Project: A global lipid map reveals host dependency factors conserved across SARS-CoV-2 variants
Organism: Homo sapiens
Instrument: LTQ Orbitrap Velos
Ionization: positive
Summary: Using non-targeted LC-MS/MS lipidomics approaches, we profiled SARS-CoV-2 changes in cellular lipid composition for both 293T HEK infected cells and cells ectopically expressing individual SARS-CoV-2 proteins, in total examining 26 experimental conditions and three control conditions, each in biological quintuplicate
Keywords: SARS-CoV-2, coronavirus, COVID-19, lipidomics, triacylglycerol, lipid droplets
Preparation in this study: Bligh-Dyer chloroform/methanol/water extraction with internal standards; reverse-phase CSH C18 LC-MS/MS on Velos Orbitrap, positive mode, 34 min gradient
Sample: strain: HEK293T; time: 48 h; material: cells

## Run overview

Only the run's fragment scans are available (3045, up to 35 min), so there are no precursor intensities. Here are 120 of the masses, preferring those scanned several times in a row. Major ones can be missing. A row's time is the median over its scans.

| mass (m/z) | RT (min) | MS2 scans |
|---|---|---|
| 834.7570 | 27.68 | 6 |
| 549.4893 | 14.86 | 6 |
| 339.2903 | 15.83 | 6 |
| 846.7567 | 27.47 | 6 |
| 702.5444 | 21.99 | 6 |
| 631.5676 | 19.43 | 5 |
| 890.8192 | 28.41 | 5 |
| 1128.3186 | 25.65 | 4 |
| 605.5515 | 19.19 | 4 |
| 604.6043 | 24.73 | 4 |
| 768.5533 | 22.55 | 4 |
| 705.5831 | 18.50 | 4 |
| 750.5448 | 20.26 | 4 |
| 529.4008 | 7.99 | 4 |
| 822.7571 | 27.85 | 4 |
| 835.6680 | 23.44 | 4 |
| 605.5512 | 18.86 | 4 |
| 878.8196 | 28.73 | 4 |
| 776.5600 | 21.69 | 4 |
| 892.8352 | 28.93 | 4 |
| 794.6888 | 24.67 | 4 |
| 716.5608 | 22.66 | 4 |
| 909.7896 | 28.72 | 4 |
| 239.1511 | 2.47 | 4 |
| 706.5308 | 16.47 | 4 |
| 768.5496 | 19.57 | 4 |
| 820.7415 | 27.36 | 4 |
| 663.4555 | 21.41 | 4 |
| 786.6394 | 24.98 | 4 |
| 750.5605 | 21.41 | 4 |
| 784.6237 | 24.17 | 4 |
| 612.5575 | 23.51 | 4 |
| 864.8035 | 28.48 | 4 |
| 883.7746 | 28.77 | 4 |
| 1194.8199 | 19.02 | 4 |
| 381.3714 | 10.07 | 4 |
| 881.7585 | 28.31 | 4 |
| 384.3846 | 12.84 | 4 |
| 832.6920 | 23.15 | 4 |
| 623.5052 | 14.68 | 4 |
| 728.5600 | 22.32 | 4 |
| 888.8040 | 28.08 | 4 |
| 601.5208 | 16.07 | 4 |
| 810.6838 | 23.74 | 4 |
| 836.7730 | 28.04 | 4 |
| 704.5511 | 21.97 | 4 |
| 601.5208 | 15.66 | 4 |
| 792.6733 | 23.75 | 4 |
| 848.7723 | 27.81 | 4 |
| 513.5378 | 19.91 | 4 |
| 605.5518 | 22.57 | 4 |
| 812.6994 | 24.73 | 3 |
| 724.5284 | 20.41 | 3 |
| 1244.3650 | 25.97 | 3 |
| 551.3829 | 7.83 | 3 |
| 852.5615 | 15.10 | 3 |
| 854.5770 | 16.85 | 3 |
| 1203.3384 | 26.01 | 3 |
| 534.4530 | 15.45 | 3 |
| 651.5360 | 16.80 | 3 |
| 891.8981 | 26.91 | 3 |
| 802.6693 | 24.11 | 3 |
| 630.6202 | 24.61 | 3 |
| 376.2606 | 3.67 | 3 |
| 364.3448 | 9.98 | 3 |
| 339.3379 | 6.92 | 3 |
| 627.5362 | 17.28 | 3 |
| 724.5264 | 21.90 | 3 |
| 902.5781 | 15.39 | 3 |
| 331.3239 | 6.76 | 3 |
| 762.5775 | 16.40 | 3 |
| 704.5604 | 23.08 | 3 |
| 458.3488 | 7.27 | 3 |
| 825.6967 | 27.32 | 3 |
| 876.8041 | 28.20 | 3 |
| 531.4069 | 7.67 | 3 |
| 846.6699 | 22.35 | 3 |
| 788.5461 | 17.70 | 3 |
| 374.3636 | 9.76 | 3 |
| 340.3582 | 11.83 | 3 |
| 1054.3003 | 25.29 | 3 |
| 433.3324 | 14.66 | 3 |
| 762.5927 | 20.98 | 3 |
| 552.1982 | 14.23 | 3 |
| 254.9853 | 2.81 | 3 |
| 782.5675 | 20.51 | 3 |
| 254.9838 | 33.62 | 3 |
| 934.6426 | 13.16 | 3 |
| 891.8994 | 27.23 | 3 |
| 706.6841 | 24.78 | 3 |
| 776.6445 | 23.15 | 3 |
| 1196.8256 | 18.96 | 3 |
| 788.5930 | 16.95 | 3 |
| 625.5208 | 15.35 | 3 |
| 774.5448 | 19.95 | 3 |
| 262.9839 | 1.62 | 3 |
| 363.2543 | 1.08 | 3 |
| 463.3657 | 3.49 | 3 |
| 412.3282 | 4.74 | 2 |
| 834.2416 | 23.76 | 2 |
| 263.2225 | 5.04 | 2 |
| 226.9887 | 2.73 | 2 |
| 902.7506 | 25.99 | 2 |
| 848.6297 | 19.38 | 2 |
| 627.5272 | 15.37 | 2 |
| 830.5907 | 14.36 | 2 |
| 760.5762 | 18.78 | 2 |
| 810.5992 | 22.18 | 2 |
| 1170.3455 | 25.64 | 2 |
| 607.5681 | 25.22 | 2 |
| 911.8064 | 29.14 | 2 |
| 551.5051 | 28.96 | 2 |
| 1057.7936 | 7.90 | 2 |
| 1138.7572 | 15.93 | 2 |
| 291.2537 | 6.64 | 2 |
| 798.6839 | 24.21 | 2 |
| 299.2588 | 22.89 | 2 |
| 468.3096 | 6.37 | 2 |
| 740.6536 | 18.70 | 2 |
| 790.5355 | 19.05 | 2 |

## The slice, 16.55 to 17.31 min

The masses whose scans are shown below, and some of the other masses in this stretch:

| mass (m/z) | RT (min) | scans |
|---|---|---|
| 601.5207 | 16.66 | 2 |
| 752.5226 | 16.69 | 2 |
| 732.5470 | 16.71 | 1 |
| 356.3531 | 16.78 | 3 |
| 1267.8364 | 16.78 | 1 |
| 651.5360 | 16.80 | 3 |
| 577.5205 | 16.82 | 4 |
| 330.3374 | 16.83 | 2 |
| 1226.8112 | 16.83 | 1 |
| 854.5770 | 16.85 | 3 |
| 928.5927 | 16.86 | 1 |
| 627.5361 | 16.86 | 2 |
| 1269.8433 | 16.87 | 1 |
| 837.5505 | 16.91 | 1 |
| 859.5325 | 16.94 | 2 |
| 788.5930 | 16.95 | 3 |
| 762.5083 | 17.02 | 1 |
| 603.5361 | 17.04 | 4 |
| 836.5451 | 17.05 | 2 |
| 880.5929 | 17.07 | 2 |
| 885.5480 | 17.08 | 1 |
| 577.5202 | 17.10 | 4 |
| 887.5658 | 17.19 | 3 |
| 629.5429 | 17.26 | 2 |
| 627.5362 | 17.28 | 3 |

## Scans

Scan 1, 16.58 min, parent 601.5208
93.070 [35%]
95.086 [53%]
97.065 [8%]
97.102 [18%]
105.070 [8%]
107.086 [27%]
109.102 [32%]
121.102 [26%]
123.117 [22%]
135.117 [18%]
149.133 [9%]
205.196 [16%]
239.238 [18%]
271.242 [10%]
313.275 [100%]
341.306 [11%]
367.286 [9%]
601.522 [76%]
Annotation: Best ion formula, uncertain: C39H69O4+.
Fragment ions: 93.070 = C7H9+; 95.086 = C7H11+; 97.065 = C6H9O+; 97.102 = C7H13+; 105.070 = C8H9+; 107.086 = C8H11+; 109.102 = C8H13+; 121.102 = C9H13+; 123.117 = C9H15+; 135.117 = C10H15+; 149.133 = C11H17+; 205.196 = C15H25+; 239.238 = C16H31O+; 271.242 = C20H31+; 313.275 = C19H37O3+; 341.306 = C21H41O3+; 367.286 = C22H39O4+; 601.522 = C39H69O4+ (precursor)

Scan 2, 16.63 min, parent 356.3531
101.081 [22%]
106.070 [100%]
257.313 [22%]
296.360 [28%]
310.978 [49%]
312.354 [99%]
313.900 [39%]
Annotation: Ion formula C22H46NO2+; adduct and structure open. Some main peaks are unassigned, so the spectrum may be mixed.

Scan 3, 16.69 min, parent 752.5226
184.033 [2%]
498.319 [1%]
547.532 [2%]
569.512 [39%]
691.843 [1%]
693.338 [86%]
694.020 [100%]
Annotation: Ion formula C40H76NNaO8P+; adduct and structure open. A better scan would help confirm this. Some main peaks are unassigned, so the spectrum may be mixed.

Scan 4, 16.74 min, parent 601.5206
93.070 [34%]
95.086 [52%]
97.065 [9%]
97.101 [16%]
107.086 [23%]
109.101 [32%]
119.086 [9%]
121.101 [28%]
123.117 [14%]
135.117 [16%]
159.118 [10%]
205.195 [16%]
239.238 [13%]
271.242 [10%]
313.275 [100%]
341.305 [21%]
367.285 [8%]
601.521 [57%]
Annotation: Best ion formula, uncertain: C39H69O4+.
Fragment ions: 93.070 = C7H9+; 95.086 = C7H11+; 97.065 = C6H9O+; 97.101 = C7H13+; 107.086 = C8H11+; 109.101 = C8H13+; 119.086 = C9H11+; 121.101 = C9H13+; 123.117 = C9H15+; 135.117 = C10H15+; 159.118 = C12H15+; 205.195 = C15H25+; 239.238 = C16H31O+; 271.242 = C20H31+; 313.275 = C19H37O3+; 341.305 = C21H41O3+; 367.285 = C22H39O4+; 601.521 = C39H69O4+ (precursor)

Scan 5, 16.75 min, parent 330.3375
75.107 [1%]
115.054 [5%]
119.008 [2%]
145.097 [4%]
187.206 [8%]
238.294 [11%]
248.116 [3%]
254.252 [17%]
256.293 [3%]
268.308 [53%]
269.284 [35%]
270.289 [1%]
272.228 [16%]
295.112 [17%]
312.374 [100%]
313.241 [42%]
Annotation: Ion formula C20H44NO2+; adduct and structure open. Some main peaks are unassigned, so the spectrum may be mixed.

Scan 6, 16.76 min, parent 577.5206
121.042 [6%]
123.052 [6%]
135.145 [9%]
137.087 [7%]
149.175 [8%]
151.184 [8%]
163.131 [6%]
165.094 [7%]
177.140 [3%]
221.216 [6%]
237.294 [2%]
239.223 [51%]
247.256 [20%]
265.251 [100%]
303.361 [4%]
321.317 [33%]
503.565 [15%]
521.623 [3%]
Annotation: Best ion formula, uncertain: C37H69O4+.

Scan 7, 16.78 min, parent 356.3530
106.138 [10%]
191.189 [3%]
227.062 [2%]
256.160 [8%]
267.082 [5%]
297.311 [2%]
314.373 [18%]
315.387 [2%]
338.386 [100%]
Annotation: Ion formula C22H46NO2+; adduct and structure open. Some main peaks are unassigned, so the spectrum may be mixed.

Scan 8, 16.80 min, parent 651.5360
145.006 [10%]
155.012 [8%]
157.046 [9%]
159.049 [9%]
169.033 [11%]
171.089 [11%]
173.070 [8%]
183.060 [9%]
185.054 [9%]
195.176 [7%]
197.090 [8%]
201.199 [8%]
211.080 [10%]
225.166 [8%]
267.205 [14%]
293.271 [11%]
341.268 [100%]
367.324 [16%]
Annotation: Ion formula C43H71O4+; adduct and structure open. A better scan would help confirm this.

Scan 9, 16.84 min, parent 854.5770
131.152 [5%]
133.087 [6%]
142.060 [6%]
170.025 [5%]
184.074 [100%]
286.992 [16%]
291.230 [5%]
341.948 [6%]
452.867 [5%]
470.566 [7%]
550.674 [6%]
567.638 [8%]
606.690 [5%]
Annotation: Best ion formula, uncertain: C43H85NO13P+.
Fragment ions: 133.087 = C6H13O3+; 184.074 = C5H15NO4P+

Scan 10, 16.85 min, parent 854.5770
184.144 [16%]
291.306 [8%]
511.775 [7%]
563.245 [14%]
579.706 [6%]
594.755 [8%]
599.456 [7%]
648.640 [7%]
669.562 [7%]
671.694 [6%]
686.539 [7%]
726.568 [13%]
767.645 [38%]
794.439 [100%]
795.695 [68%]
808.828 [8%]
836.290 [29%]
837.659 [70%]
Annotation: Best ion formula, uncertain: C43H85NO13P+. A better scan would help confirm this. Some main peaks are unassigned, so the spectrum may be mixed.

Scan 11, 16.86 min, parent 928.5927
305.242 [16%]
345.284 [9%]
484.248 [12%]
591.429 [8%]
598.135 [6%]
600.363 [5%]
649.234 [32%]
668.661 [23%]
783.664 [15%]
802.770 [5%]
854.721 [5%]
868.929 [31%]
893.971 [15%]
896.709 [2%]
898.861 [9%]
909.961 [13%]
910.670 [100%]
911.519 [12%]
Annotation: Best ion formula, uncertain: C49H87NO13P+. Some main peaks are unassigned, so the spectrum may be mixed.

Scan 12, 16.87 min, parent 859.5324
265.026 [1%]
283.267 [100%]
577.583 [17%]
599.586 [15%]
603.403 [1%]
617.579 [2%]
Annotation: Best ion formula, uncertain: C43H81NaO13P+. A better scan would help confirm this. Some main peaks are unassigned, so the spectrum may be mixed.

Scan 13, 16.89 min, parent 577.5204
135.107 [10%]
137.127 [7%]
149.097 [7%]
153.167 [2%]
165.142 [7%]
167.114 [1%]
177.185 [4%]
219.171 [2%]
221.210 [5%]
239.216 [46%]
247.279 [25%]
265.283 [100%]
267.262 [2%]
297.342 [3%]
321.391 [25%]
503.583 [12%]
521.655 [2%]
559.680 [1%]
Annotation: Ion formula C37H69O4+; adduct and structure open. A better scan would help confirm this. Some main peaks are unassigned, so the spectrum may be mixed.

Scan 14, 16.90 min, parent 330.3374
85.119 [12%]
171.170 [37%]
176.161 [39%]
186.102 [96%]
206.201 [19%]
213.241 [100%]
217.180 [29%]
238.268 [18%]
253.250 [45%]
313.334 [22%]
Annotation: Best ion formula, uncertain: C20H44NO2+. Some main peaks are unassigned, so the spectrum may be mixed.

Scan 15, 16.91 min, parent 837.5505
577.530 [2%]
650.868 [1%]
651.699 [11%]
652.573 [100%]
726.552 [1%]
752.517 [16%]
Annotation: Best ion formula, uncertain: C43H82O13P+. This ion alone may not settle the call.

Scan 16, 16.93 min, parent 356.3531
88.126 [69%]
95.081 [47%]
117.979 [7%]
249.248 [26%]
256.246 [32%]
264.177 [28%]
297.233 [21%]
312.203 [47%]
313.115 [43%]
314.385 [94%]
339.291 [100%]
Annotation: Best ion formula, uncertain: C22H46NO2+. Some main peaks are unassigned, so the spectrum may be mixed.

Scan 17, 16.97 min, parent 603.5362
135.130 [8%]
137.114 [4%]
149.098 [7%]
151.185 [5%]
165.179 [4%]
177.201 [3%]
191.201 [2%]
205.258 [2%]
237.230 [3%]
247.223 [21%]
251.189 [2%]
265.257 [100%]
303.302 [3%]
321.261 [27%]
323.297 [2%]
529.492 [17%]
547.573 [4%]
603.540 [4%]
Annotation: Best ion formula, uncertain: C39H71O4+. Some main peaks are unassigned, so the spectrum may be mixed.

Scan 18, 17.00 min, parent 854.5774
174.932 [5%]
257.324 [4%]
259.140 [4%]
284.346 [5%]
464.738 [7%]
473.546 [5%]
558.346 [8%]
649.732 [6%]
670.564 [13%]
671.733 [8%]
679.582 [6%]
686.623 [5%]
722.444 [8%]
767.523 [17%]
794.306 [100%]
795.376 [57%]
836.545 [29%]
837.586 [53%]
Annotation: Best ion formula, uncertain: C43H85NO13P+. A better scan would help confirm this. Some main peaks are unassigned, so the spectrum may be mixed.

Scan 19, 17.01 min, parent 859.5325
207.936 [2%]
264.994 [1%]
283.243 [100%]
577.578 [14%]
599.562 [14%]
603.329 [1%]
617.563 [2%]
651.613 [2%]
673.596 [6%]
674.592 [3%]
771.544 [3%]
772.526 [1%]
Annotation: Lipid PI 34:1 (C43H81O13P, [M+Na]+); chains and positions are not fixed. A better scan would help confirm this.
Fragment ions: 283.243 = C21H31+; 599.562 = C37H75O5+

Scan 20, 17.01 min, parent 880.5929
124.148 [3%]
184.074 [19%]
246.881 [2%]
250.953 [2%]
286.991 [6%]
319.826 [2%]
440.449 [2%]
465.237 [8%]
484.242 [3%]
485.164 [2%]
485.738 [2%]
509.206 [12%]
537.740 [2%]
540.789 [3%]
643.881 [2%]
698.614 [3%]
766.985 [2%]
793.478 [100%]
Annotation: Best ion formula, uncertain: C45H87NO13P+. A better scan would help confirm this.

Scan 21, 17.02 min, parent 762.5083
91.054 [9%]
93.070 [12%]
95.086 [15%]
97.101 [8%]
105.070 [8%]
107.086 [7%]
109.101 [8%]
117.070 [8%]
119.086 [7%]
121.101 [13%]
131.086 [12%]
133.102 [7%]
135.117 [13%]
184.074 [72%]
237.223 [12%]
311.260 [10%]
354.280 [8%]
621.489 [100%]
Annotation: Ion formula C43H73NO8P+; adduct and structure open. Likely class: Glycerophospholipids.
Fragment ions: 91.054 = C7H7+; 93.070 = C7H9+; 95.086 = C7H11+; 97.101 = C7H13+; 105.070 = C8H9+; 107.086 = C8H11+; 109.101 = C8H13+; 117.070 = C9H9+; 119.086 = C9H11+; 121.101 = C9H13+; 131.086 = C10H11+; 133.102 = C10H13+; 135.117 = C10H15+; 184.074 = C5H15NO4P+; 237.223 = C16H29O+; 311.260 = C19H35O3+; 354.280 = C24H36NO+; 621.489 = C41H65O4+

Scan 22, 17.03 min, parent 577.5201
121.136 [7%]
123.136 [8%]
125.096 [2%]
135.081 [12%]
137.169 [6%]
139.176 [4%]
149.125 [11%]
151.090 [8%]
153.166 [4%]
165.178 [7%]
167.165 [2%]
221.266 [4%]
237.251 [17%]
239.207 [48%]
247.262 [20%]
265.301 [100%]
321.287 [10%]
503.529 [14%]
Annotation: Ion formula C37H69O4+; adduct and structure open. A better scan would help confirm this. Some main peaks are unassigned, so the spectrum may be mixed.

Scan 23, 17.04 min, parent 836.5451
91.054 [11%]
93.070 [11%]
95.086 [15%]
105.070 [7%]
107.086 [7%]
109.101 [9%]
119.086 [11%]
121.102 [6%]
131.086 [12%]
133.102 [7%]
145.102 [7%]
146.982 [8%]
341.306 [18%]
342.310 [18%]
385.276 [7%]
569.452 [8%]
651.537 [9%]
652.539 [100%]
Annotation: Ion formula C46H79NO10P+; adduct and structure open.

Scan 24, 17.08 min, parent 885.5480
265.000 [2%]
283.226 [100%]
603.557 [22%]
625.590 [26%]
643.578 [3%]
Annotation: Likely the lipid PI 36:2 (C45H83O13P, [M+Na]+). A better scan would help confirm this.
Fragment ions: 283.226 = C15H32NaO3+; 603.557 = C36H75O6+; 625.590 = C41H78NaO2+

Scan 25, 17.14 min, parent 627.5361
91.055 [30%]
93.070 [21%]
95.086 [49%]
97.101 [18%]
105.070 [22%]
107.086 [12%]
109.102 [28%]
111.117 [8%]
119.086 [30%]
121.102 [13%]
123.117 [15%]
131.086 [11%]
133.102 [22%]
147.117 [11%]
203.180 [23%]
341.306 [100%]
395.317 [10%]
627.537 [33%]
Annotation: Best ion formula, uncertain: C41H71O4+.
Fragment ions: 91.055 = C7H7+; 93.070 = C7H9+; 95.086 = C7H11+; 97.101 = C7H13+; 105.070 = C8H9+; 107.086 = C8H11+; 109.102 = C8H13+; 111.117 = C8H15+; 119.086 = C9H11+; 121.102 = C9H13+; 123.117 = C9H15+; 131.086 = C10H11+; 133.102 = C10H13+; 147.117 = C11H15+; 203.180 = C15H23+; 341.306 = C21H41O3+; 395.317 = C24H43O4+; 627.537 = C41H71O4+ (precursor)

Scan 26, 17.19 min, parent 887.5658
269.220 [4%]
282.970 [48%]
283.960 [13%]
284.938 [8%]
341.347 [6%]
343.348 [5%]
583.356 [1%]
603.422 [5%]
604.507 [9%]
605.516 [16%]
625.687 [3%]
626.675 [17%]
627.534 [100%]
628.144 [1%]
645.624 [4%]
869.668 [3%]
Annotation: Likely the lipid PI 38:4 (C47H83O13P, [M+H]+).
Fragment ions: 605.516 = C38H69O5+; 627.534 = C41H71O4+

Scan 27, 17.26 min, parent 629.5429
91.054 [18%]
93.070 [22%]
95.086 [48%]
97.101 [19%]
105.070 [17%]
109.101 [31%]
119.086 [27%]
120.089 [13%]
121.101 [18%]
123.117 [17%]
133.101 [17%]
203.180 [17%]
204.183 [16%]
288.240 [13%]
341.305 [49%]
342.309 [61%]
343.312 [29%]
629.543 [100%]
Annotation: Low-mass fragments fit 133.101 C10H13+, 123.117 C9H15+, 121.101 C9H13+, 119.086 C9H11+, 109.101 C8H13+, 105.070 C8H9+, 97.101 C7H13+, 95.086 C7H11+, 93.070 C7H9+, 91.054 C7H7+. Possible markers: 91.054 (benzyl or tropylium).

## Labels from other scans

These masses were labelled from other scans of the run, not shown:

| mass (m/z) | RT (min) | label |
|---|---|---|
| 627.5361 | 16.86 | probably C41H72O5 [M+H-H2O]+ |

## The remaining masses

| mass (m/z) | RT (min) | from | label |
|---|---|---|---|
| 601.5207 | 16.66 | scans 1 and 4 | tentatively C39H69O4+ |
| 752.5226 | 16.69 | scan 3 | probably C40H76NNaO8P+ (the spectrum may be mixed) |
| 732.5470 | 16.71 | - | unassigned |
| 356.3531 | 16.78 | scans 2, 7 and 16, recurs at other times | probably C22H46NO2+ (the spectrum may be mixed) (perhaps background, or a peak's tail) |
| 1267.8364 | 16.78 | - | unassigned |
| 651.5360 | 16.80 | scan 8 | probably C43H71O4+ |
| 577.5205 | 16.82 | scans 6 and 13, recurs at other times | tentatively C37H69O4+ (perhaps background, or a peak's tail) |
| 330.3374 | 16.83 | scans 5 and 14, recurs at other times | probably C20H44NO2+ (the spectrum may be mixed) (perhaps background, or a peak's tail) |
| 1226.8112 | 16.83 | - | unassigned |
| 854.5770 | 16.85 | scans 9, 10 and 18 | tentatively C43H85NO13P+ |
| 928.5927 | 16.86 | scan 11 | tentatively C49H87NO13P+ (the spectrum may be mixed) |
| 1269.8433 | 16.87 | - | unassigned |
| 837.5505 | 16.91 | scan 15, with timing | probably [M+H]+ of the molecule that gives 859.5325 (likely PI 34:1) |
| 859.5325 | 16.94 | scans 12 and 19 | likely PI 34:1, C43H81O13P [M+Na]+ |
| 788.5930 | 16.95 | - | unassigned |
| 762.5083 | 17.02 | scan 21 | C43H73NO8P+ |
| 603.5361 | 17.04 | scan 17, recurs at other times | tentatively C39H71O4+ (the spectrum may be mixed) (perhaps background, or a peak's tail) |
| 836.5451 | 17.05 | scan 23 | probably C46H79NO10P+ |
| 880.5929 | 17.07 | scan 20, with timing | probably [M+NH4]+ of the molecule that gives 885.5480 (likely PI 36:2) |
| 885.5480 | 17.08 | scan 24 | likely PI 36:2, C45H83O13P [M+Na]+ |
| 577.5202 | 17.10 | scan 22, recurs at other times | probably C37H69O4+ (the spectrum may be mixed) (perhaps background, or a peak's tail) |
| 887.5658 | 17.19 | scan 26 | likely PI 38:4, C47H83O13P [M+H]+ |
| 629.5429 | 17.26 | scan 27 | unassigned |
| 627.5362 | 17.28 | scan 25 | tentatively C41H71O4+ |

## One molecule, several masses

- At 16.94 min, 2 masses probably come from one molecule, likely PI 34:1 (C43H81O13P): 859.5325 [M+Na]+ and 837.5505 [M+H]+.
- At 17.08 min, 2 masses probably come from one molecule, likely PI 36:2 (C45H83O13P): 885.5480 [M+Na]+ and 880.5929 [M+NH4]+.